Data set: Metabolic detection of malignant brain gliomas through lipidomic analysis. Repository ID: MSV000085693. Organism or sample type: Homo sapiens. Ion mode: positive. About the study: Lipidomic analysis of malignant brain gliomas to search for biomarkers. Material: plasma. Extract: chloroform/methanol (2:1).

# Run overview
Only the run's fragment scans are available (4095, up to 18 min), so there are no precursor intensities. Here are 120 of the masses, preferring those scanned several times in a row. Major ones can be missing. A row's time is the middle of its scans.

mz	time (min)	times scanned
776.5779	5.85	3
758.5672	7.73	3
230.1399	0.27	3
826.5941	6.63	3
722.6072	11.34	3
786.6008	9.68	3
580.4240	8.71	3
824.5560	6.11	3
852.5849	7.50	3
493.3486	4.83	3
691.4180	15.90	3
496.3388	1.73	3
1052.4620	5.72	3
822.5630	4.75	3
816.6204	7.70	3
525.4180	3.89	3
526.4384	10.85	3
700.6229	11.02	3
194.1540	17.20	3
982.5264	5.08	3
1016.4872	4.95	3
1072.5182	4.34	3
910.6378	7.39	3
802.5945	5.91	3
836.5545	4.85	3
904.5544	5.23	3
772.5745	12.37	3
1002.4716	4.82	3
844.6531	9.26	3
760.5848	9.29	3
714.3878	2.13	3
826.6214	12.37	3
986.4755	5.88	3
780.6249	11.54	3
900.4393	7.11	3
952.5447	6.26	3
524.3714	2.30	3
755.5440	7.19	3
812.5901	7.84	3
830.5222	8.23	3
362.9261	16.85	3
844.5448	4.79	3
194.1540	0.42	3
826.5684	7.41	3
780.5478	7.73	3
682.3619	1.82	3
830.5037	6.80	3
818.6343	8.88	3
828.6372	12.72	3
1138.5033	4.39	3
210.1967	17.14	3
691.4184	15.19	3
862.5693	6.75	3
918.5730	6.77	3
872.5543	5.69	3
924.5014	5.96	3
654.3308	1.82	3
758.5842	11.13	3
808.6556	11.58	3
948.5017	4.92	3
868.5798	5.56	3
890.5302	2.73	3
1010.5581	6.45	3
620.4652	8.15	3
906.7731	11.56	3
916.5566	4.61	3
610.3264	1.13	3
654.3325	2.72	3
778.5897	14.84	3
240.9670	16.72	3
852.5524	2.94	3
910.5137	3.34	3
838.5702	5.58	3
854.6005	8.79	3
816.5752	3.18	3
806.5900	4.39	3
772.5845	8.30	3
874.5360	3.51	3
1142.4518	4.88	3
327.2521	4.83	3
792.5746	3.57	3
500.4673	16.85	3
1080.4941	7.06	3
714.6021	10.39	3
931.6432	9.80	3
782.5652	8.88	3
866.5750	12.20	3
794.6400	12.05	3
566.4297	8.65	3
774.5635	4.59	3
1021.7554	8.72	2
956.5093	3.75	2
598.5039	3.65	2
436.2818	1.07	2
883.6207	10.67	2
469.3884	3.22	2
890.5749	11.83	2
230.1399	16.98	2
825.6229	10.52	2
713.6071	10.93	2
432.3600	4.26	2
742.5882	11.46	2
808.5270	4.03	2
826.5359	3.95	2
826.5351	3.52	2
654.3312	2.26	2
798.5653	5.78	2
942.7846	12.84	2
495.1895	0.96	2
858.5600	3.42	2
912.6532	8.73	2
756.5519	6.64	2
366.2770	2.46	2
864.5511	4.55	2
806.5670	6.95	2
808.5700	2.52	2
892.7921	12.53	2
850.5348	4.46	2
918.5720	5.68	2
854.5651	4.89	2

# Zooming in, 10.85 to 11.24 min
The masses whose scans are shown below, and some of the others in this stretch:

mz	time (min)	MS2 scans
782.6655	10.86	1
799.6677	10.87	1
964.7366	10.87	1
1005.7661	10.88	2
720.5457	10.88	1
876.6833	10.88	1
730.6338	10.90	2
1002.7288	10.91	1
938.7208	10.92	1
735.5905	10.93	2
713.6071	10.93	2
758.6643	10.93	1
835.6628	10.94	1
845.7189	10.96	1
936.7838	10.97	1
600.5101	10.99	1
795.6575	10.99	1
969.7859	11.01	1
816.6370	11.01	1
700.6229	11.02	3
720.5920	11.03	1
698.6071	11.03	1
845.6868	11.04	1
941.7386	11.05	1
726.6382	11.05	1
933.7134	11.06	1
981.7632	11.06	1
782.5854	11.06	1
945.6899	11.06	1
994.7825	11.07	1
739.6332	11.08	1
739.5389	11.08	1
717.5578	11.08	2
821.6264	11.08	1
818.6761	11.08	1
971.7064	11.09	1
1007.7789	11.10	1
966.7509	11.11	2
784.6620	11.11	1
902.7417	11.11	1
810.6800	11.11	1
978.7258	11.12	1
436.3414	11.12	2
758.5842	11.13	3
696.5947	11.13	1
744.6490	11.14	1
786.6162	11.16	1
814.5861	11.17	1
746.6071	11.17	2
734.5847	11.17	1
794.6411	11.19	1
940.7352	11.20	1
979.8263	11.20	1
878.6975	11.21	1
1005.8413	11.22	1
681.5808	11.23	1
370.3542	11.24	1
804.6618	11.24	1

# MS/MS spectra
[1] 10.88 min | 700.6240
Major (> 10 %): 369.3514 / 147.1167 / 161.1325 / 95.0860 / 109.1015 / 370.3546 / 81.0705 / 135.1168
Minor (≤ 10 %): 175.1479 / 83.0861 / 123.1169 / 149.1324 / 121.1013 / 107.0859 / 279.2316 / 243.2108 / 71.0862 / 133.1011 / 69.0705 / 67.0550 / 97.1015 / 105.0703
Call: Likely formula C45H78O4 ([M+NH4]+, ion C45H82NO4+).
Peak formulas, by exact mass: 369.3514 C27H45+ | 279.2316 C18H31O2+ | 243.2108 C18H27+ | 175.1479 C13H19+ | 161.1325 C12H17+ | 149.1324 C11H17+ | 147.1167 C11H15+ | 135.1168 C10H15+ | 133.1011 C10H13+ | 123.1169 C9H15+ | 121.1013 C9H13+ | 109.1015 C8H13+ | 107.0859 C8H11+ | 105.0703 C8H9+ | 97.1015 C7H13+ | 95.0860 C7H11+ | 83.0861 C6H11+ | 81.0705 C6H9+ | 71.0862 C5H11+ | 69.0705 C5H9+ | 67.0550 C5H7+

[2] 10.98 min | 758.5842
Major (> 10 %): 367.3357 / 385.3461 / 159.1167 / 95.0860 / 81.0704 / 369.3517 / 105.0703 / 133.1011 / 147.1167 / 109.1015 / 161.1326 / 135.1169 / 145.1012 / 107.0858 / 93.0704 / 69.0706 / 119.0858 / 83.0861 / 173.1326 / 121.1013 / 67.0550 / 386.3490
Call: Formula candidates: C46H81NO5P+, score 0.15. Low-mass fragments fit 173.1326 C13H17+, 161.1326 C12H17+, 159.1167 C12H15+, 147.1167 C11H15+, 145.1012 C11H13+, 135.1169 C10H15+, 133.1011 C10H13+, 121.1013 C9H13+, 119.0858 C9H11+, 109.1015 C8H13+, 107.0858 C8H11+, 105.0703 C8H9+, 95.0860 C7H11+, 93.0704 C7H9+, 83.0861 C6H11+, 81.0704 C6H9+, 69.0706 C5H9+, 67.0550 C5H7+.

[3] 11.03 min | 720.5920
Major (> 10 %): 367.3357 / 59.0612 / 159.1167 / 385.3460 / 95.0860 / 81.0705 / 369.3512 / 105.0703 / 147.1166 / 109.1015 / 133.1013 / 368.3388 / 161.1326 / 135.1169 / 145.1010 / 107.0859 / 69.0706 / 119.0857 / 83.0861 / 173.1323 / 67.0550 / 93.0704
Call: Likely formula C47H74O4 ([M+NH4]+, ion C47H78NO4+).
Peak formulas, by exact mass: 385.3460 C27H45O+ | 369.3512 C27H45+ | 367.3357 C27H43+ | 173.1323 C13H17+ | 161.1326 C12H17+ | 159.1167 C12H15+ | 147.1166 C11H15+ | 145.1010 C11H13+ | 135.1169 C10H15+ | 133.1013 C10H13+ | 119.0857 C9H11+ | 109.1015 C8H13+ | 107.0859 C8H11+ | 105.0703 C8H9+ | 95.0860 C7H11+ | 93.0704 C7H9+ | 83.0861 C6H11+ | 81.0705 C6H9+ | 69.0706 C5H9+ | 67.0550 C5H7+
Candidates for C47H74O4 [M+NH4]+, with the chance of each: CCCCCC(O)C=CC1C(=O)C=CC1CC=CCCCC(=O)OC1CCC2(C)C(=CCC3C2CCC2(C)C(C(C)CCCC(C)C)CCC32)C1: 0.47 | something else: 0.53

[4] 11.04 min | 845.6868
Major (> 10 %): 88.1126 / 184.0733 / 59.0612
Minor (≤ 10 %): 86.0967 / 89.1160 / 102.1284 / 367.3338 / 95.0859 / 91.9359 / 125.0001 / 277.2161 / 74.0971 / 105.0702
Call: Low-mass fragments fit 88.1126 C5H14N+, 59.0612 C2H7N2+.

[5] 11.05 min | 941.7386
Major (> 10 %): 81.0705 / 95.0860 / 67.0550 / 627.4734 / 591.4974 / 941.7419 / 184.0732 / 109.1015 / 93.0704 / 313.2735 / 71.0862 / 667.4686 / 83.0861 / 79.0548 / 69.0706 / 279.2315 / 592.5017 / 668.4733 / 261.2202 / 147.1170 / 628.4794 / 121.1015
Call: Low-mass fragments fit 147.1170 C11H15+, 121.1015 C9H13+, 109.1015 C8H13+, 95.0860 C7H11+, 93.0704 C7H9+, 83.0861 C6H11+, 81.0705 C6H9+, 79.0548 C6H7+, 71.0862 C5H11+, 69.0706 C5H9+, 67.0550 C5H7+.

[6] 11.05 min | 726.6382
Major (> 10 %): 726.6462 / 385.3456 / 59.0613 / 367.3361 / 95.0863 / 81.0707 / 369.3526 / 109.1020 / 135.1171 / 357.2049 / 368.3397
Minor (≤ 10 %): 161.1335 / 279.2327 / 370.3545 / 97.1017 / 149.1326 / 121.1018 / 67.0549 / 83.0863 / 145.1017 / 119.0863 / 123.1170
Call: A weak lead: CE 20:2;O2, C47H80O4, [M+NH4]+.
Peak formulas, by exact mass: 726.6462 C47H84NO4+ (precursor) | 385.3456 C27H45O+ | 369.3526 C27H45+ | 367.3361 C27H43+ | 357.2049 C22H29O4+ | 279.2327 C18H31O2+ | 161.1335 C12H17+ | 149.1326 C11H17+ | 145.1017 C11H13+ | 135.1171 C10H15+ | 123.1170 C9H15+ | 121.1018 C9H13+ | 119.0863 C9H11+ | 109.1020 C8H13+ | 97.1017 C7H13+ | 95.0863 C7H11+ | 83.0863 C6H11+ | 81.0707 C6H9+ | 67.0549 C5H7+

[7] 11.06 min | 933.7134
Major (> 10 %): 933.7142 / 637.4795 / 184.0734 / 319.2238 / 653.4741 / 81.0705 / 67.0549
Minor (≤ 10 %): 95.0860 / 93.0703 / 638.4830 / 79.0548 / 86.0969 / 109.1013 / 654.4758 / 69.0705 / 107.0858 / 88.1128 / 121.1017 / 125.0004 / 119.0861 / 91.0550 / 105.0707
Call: Low-mass fragments fit 121.1017 C9H13+, 119.0861 C9H11+, 109.1013 C8H13+, 107.0858 C8H11+, 105.0707 C8H9+, 95.0860 C7H11+, 93.0703 C7H9+, 91.0550 C7H7+, 88.1128 C5H14N+, 86.0969 C5H12N+, 81.0705 C6H9+, 79.0548 C6H7+, 69.0705 C5H9+, 67.0549 C5H7+.

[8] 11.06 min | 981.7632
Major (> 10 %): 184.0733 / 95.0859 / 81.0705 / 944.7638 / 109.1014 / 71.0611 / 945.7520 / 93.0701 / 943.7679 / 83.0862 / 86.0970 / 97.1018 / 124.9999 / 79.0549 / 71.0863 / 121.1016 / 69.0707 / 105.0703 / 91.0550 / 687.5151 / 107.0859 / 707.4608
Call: Low-mass fragments fit 121.1016 C9H13+, 109.1014 C8H13+, 107.0859 C8H11+, 105.0703 C8H9+, 97.1018 C7H13+, 95.0859 C7H11+, 93.0701 C7H9+, 91.0550 C7H7+, 86.0970 C5H12N+, 83.0862 C6H11+, 81.0705 C6H9+, 79.0549 C6H7+, 71.0863 C5H11+, 71.0611 C3H7N2+, 69.0707 C5H9+.

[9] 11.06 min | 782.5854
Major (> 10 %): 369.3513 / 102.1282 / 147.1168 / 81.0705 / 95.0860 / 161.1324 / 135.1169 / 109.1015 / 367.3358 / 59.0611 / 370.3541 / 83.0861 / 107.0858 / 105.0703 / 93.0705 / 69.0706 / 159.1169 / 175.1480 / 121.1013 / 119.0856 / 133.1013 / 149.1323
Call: Low-mass fragments fit 161.1324 C12H17+, 159.1169 C12H15+, 149.1323 C11H17+, 147.1168 C11H15+, 135.1169 C10H15+, 133.1013 C10H13+, 121.1013 C9H13+, 119.0856 C9H11+, 109.1015 C8H13+, 107.0858 C8H11+, 105.0703 C8H9+, 102.1282 C6H16N+, 95.0860 C7H11+, 93.0705 C7H9+, 83.0861 C6H11+, 81.0705 C6H9+, 69.0706 C5H9+, 59.0611 C2H7N2+.

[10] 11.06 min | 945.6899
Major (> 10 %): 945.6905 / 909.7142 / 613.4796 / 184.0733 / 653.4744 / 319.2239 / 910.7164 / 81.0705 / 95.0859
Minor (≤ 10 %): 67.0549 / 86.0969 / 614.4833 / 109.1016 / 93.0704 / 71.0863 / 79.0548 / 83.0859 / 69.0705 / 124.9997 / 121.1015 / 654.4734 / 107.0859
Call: Precursor loses HCl to 909.7142. Low-mass fragments fit 121.1015 C9H13+, 109.1016 C8H13+, 107.0859 C8H11+, 95.0859 C7H11+, 93.0704 C7H9+, 86.0969 C5H12N+, 83.0859 C6H11+, 81.0705 C6H9+, 79.0548 C6H7+, 71.0863 C5H11+, 69.0705 C5H9+, 67.0549 C5H7+.

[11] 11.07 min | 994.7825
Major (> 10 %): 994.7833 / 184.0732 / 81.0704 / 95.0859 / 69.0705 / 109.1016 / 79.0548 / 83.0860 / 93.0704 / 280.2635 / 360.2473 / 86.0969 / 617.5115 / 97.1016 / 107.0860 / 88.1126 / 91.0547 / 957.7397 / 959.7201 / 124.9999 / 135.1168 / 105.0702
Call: Low-mass fragments fit 135.1168 C10H15+, 109.1016 C8H13+, 107.0860 C8H11+, 105.0702 C8H9+, 97.1016 C7H13+, 95.0859 C7H11+, 93.0704 C7H9+, 91.0547 C7H7+, 88.1126 C5H14N+, 86.0969 C5H12N+, 83.0860 C6H11+, 81.0704 C6H9+, 79.0548 C6H7+, 69.0705 C5H9+.

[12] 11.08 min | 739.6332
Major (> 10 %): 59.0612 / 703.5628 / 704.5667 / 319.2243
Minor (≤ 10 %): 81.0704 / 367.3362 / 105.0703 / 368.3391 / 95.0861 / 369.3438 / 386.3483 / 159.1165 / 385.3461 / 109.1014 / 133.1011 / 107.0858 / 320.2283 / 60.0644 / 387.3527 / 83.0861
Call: Tentative composition C47H83N2O4+. This ion alone may not settle the call.
Peak formulas, by exact mass: 59.0612 C2H7N2+

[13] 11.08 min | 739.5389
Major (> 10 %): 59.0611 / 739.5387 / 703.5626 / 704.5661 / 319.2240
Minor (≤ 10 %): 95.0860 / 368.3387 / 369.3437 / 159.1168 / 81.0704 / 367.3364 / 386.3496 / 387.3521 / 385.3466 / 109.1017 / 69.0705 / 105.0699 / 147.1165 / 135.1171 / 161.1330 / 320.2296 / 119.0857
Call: Precursor loses HCl to 703.5626. Low-mass fragments fit 95.0860 C7H11+, 59.0611 C2H7N2+.

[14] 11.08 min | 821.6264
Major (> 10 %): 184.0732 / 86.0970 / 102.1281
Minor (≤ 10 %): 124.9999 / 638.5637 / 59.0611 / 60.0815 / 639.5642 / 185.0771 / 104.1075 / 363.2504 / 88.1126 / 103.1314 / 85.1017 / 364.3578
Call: Low-mass fragments fit 102.1281 C6H16N+, 86.0970 C5H12N+.

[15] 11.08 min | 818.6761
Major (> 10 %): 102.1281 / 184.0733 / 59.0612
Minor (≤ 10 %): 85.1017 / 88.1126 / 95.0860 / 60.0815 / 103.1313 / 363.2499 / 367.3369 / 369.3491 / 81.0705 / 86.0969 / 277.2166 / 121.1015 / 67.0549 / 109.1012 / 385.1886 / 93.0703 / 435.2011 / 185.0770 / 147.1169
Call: Low-mass fragments fit 102.1281 C6H16N+, 88.1126 C5H14N+, 85.1017 C6H13+, 59.0612 C2H7N2+.

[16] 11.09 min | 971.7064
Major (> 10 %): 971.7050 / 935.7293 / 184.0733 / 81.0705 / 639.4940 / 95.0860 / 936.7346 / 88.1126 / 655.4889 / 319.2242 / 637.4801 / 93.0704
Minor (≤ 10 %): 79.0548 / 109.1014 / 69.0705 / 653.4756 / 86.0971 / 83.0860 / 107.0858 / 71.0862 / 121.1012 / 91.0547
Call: Low-mass fragments fit 121.1012 C9H13+, 109.1014 C8H13+, 107.0858 C8H11+, 95.0860 C7H11+, 93.0704 C7H9+, 91.0547 C7H7+, 88.1126 C5H14N+, 86.0971 C5H12N+, 83.0860 C6H11+, 81.0705 C6H9+, 79.0548 C6H7+, 71.0862 C5H11+, 69.0705 C5H9+.

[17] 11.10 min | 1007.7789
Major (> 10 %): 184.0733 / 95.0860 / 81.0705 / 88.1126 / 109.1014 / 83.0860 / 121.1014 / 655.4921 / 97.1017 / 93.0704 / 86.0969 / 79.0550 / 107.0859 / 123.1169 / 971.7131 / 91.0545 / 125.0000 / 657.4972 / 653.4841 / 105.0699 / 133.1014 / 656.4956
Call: Low-mass fragments fit 133.1014 C10H13+, 123.1169 C9H15+, 121.1014 C9H13+, 109.1014 C8H13+, 107.0859 C8H11+, 105.0699 C8H9+, 97.1017 C7H13+, 95.0860 C7H11+, 93.0704 C7H9+, 91.0545 C7H7+, 88.1126 C5H14N+, 86.0969 C5H12N+, 83.0860 C6H11+, 81.0705 C6H9+, 79.0550 C6H7+.

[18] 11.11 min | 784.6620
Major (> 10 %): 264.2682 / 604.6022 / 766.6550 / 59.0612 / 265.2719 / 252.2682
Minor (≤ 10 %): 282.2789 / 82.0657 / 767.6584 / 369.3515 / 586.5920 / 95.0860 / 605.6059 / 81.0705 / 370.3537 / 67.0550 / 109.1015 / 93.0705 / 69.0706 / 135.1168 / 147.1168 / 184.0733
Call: Lipid: HexCer 18:1;O2/22:0 (C46H89NO8, [M+H]+).
Peak formulas, by exact mass: 766.6550 C46H88NO7+ (loss of H2O) | 604.6022 C40H78NO2+ | 586.5920 C40H76NO+ | 369.3515 C27H45+ | 282.2789 C18H36NO+ | 264.2682 C18H34N+ | 252.2682 C17H34N+ | 95.0860 C7H11+ | 82.0657 C5H8N+ | 81.0705 C6H9+

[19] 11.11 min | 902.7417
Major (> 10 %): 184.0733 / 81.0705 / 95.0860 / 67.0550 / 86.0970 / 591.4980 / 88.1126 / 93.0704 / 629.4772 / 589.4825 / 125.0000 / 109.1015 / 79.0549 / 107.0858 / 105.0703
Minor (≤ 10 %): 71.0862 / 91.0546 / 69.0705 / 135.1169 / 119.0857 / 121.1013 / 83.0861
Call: Low-mass fragments fit 135.1169 C10H15+, 121.1013 C9H13+, 119.0857 C9H11+, 109.1015 C8H13+, 107.0858 C8H11+, 105.0703 C8H9+, 95.0860 C7H11+, 93.0704 C7H9+, 91.0546 C7H7+, 88.1126 C5H14N+, 86.0970 C5H12N+, 83.0861 C6H11+, 81.0705 C6H9+, 79.0549 C6H7+, 71.0862 C5H11+, 69.0705 C5H9+, 67.0550 C5H7+.

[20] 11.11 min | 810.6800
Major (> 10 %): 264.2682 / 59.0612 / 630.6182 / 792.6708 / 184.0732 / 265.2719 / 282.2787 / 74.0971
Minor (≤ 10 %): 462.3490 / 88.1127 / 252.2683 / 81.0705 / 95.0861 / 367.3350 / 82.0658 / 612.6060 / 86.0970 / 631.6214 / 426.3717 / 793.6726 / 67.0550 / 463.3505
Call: The fragments point to hexosylceramide: HexCer 18:1;O2/24:1, C48H91NO8, [M+H]+.
Peak formulas, by exact mass: 792.6708 C48H90NO7+ (loss of H2O) | 630.6182 C42H80NO2+ | 367.3350 C27H43+ | 282.2787 C18H36NO+ | 264.2682 C18H34N+ | 252.2683 C17H34N+ | 95.0861 C7H11+ | 88.1127 C5H14N+ | 82.0658 C5H8N+ | 81.0705 C6H9+ | 74.0971 C4H12N+ | 67.0550 C5H7+

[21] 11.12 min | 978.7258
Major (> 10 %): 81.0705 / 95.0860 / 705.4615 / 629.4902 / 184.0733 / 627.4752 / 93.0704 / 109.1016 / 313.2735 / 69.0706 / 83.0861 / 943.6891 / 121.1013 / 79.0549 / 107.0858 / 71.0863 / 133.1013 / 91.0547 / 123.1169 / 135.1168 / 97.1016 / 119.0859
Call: Precursor loses H2O + NH3 to 943.6891. Low-mass fragments fit 135.1168 C10H15+, 133.1013 C10H13+, 123.1169 C9H15+, 121.1013 C9H13+, 119.0859 C9H11+, 109.1016 C8H13+, 107.0858 C8H11+, 97.1016 C7H13+, 95.0860 C7H11+, 93.0704 C7H9+, 91.0547 C7H7+, 83.0861 C6H11+, 81.0705 C6H9+, 79.0549 C6H7+, 71.0863 C5H11+, 69.0706 C5H9+.

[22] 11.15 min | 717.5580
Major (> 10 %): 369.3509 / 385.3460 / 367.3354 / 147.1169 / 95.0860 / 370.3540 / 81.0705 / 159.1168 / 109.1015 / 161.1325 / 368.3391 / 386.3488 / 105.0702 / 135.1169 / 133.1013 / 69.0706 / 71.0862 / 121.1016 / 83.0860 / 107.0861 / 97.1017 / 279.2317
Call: Low-mass fragments fit 161.1325 C12H17+, 159.1168 C12H15+, 147.1169 C11H15+, 135.1169 C10H15+, 133.1013 C10H13+, 121.1016 C9H13+, 109.1015 C8H13+, 107.0861 C8H11+, 105.0702 C8H9+, 97.1017 C7H13+, 95.0860 C7H11+, 83.0860 C6H11+, 81.0705 C6H9+, 71.0862 C5H11+, 69.0706 C5H9+.

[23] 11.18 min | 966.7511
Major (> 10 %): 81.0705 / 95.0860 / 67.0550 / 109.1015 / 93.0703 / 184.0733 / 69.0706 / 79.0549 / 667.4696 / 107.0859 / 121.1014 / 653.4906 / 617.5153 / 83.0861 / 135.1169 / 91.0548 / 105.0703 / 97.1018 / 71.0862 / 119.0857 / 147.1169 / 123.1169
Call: Low-mass fragments fit 147.1169 C11H15+, 135.1169 C10H15+, 123.1169 C9H15+, 121.1014 C9H13+, 119.0857 C9H11+, 109.1015 C8H13+, 107.0859 C8H11+, 105.0703 C8H9+, 97.1018 C7H13+, 95.0860 C7H11+, 93.0703 C7H9+, 91.0548 C7H7+, 83.0861 C6H11+, 81.0705 C6H9+, 79.0549 C6H7+, 71.0862 C5H11+, 69.0706 C5H9+, 67.0550 C5H7+.

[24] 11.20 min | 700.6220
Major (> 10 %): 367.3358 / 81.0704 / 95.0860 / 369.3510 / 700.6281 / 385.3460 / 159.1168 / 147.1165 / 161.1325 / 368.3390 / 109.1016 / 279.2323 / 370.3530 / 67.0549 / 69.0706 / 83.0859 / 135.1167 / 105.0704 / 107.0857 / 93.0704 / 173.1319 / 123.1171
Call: Likely formula C45H78O4 ([M+NH4]+, ion C45H82NO4+).
Peak formulas, by exact mass: 700.6281 C45H82NO4+ (precursor) | 385.3460 C27H45O+ | 369.3510 C27H45+ | 367.3358 C27H43+ | 279.2323 C18H31O2+ | 173.1319 C13H17+ | 161.1325 C12H17+ | 159.1168 C12H15+ | 147.1165 C11H15+ | 135.1167 C10H15+ | 123.1171 C9H15+ | 109.1016 C8H13+ | 107.0857 C8H11+ | 105.0704 C8H9+ | 95.0860 C7H11+ | 93.0704 C7H9+ | 83.0859 C6H11+ | 81.0704 C6H9+ | 69.0706 C5H9+ | 67.0549 C5H7+
Candidates for C45H78O4 [M+NH4]+, with the chance of each: CCCCCCCCC1OC1CCCCCCCC(=O)OC1CCC2(C)C3CCC4(C)C(C(C)CCCC(C)C)CCC4C3CC3OC32C1: 0.25 | CCCCCCC(O)CC=CCCCCCCCC(=O)OC1CC(O)CC2=CCC3C4CCC(C(C)CCCC(C)C)C4(C)CCC3C21C: 0.05 | CCCCCCCCCCCCCC1COC(C(=O)OC2CCC3(C)C(=CCC4C3CCC3(C)C(C(C)CCCC(C)C)CCC43)C2)CO1: 0.04 | something else: 0.66

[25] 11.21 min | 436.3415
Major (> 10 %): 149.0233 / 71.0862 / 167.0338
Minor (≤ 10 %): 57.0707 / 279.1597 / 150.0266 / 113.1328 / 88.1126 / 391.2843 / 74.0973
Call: Likely formula C26H42O4 ([M+NH4]+, ion C26H46NO4+). Likely class: Benzene and substituted derivatives.
Peak formulas, by exact mass: 167.0338 C8H7O4+ | 149.0233 C8H5O3+ | 71.0862 C5H11+ | 57.0707 C4H9+
Candidates for C26H42O4 [M+NH4]+, with the chance of each: Dinonyl phthalate, CCCCCCCCCOC(=O)c1ccccc1C(=O)OCCCCCCCCC: 0.11 | Octyl decyl phthalate, CCCCCCCCCCOC(=O)c1ccccc1C(=O)OCCCCCCCC: 0.05 | 1-O-heptyl 2-O-undecyl benzene-1,2-dicarboxylate, CCCCCCCCCCCOC(=O)c1ccccc1C(=O)OCCCCCCC: 0.04 | bis(2-ethylheptyl) benzene-1,2-dicarboxylate, CCCCCC(CC)COC(=O)c1ccccc1C(=O)OCC(CC)CCCCC: 0.03 | something else: 0.77

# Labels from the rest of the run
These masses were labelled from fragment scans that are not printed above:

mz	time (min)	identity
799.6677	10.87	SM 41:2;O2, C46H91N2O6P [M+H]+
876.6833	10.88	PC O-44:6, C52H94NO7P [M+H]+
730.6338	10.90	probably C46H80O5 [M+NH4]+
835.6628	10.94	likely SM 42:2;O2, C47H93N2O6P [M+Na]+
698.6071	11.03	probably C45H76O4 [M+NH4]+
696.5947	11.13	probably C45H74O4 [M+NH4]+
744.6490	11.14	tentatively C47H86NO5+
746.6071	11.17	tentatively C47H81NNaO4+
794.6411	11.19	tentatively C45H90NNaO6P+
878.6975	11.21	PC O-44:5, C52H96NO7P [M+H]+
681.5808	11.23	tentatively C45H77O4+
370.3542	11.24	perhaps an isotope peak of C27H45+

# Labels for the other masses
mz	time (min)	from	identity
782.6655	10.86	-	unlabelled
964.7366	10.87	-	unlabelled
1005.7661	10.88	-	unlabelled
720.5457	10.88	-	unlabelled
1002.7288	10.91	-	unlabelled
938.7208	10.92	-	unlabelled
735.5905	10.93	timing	probably [M+Na]+ of the molecule that gives 730.6338 (C46H80O5)
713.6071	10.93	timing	probably [M+H]+ of the molecule that gives 730.6338 (C46H80O5)
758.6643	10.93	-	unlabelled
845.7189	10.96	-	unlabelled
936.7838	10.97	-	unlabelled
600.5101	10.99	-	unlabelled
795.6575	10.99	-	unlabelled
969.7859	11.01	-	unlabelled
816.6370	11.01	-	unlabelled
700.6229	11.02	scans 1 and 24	probably C45H78O4 [M+NH4]+
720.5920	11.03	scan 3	probably C47H74O4 [M+NH4]+
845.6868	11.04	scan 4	unlabelled
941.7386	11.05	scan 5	unlabelled
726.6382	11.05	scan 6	tentatively CE 20:2;O2, C47H80O4 [M+NH4]+
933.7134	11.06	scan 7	unlabelled
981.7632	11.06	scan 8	unlabelled
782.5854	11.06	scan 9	unlabelled
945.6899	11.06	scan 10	unlabelled
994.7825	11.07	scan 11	unlabelled
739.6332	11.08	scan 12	tentatively C47H83N2O4+
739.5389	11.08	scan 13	unlabelled
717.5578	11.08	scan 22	unlabelled
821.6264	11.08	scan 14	unlabelled
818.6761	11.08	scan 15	unlabelled
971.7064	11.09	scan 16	unlabelled
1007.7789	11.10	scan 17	unlabelled
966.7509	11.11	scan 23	unlabelled
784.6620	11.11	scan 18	HexCer 18:1;O2/22:0, C46H89NO8 [M+H]+
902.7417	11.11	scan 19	unlabelled
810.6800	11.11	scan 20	HexCer 18:1;O2/24:1, C48H91NO8 [M+H]+
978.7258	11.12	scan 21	unlabelled
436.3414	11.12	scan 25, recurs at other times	probably C26H42O4 [M+NH4]+ (perhaps background, or a peak's tail)
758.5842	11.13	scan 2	unlabelled
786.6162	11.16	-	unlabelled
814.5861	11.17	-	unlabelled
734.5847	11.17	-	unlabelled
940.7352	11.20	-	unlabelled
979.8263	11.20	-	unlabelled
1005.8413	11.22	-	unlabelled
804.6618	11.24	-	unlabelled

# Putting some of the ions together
- At 10.90 min, 3 masses probably come from one molecule, C46H80O5: 730.6338 [M+NH4]+, 713.6071 [M+H]+ and 735.5905 [M+Na]+.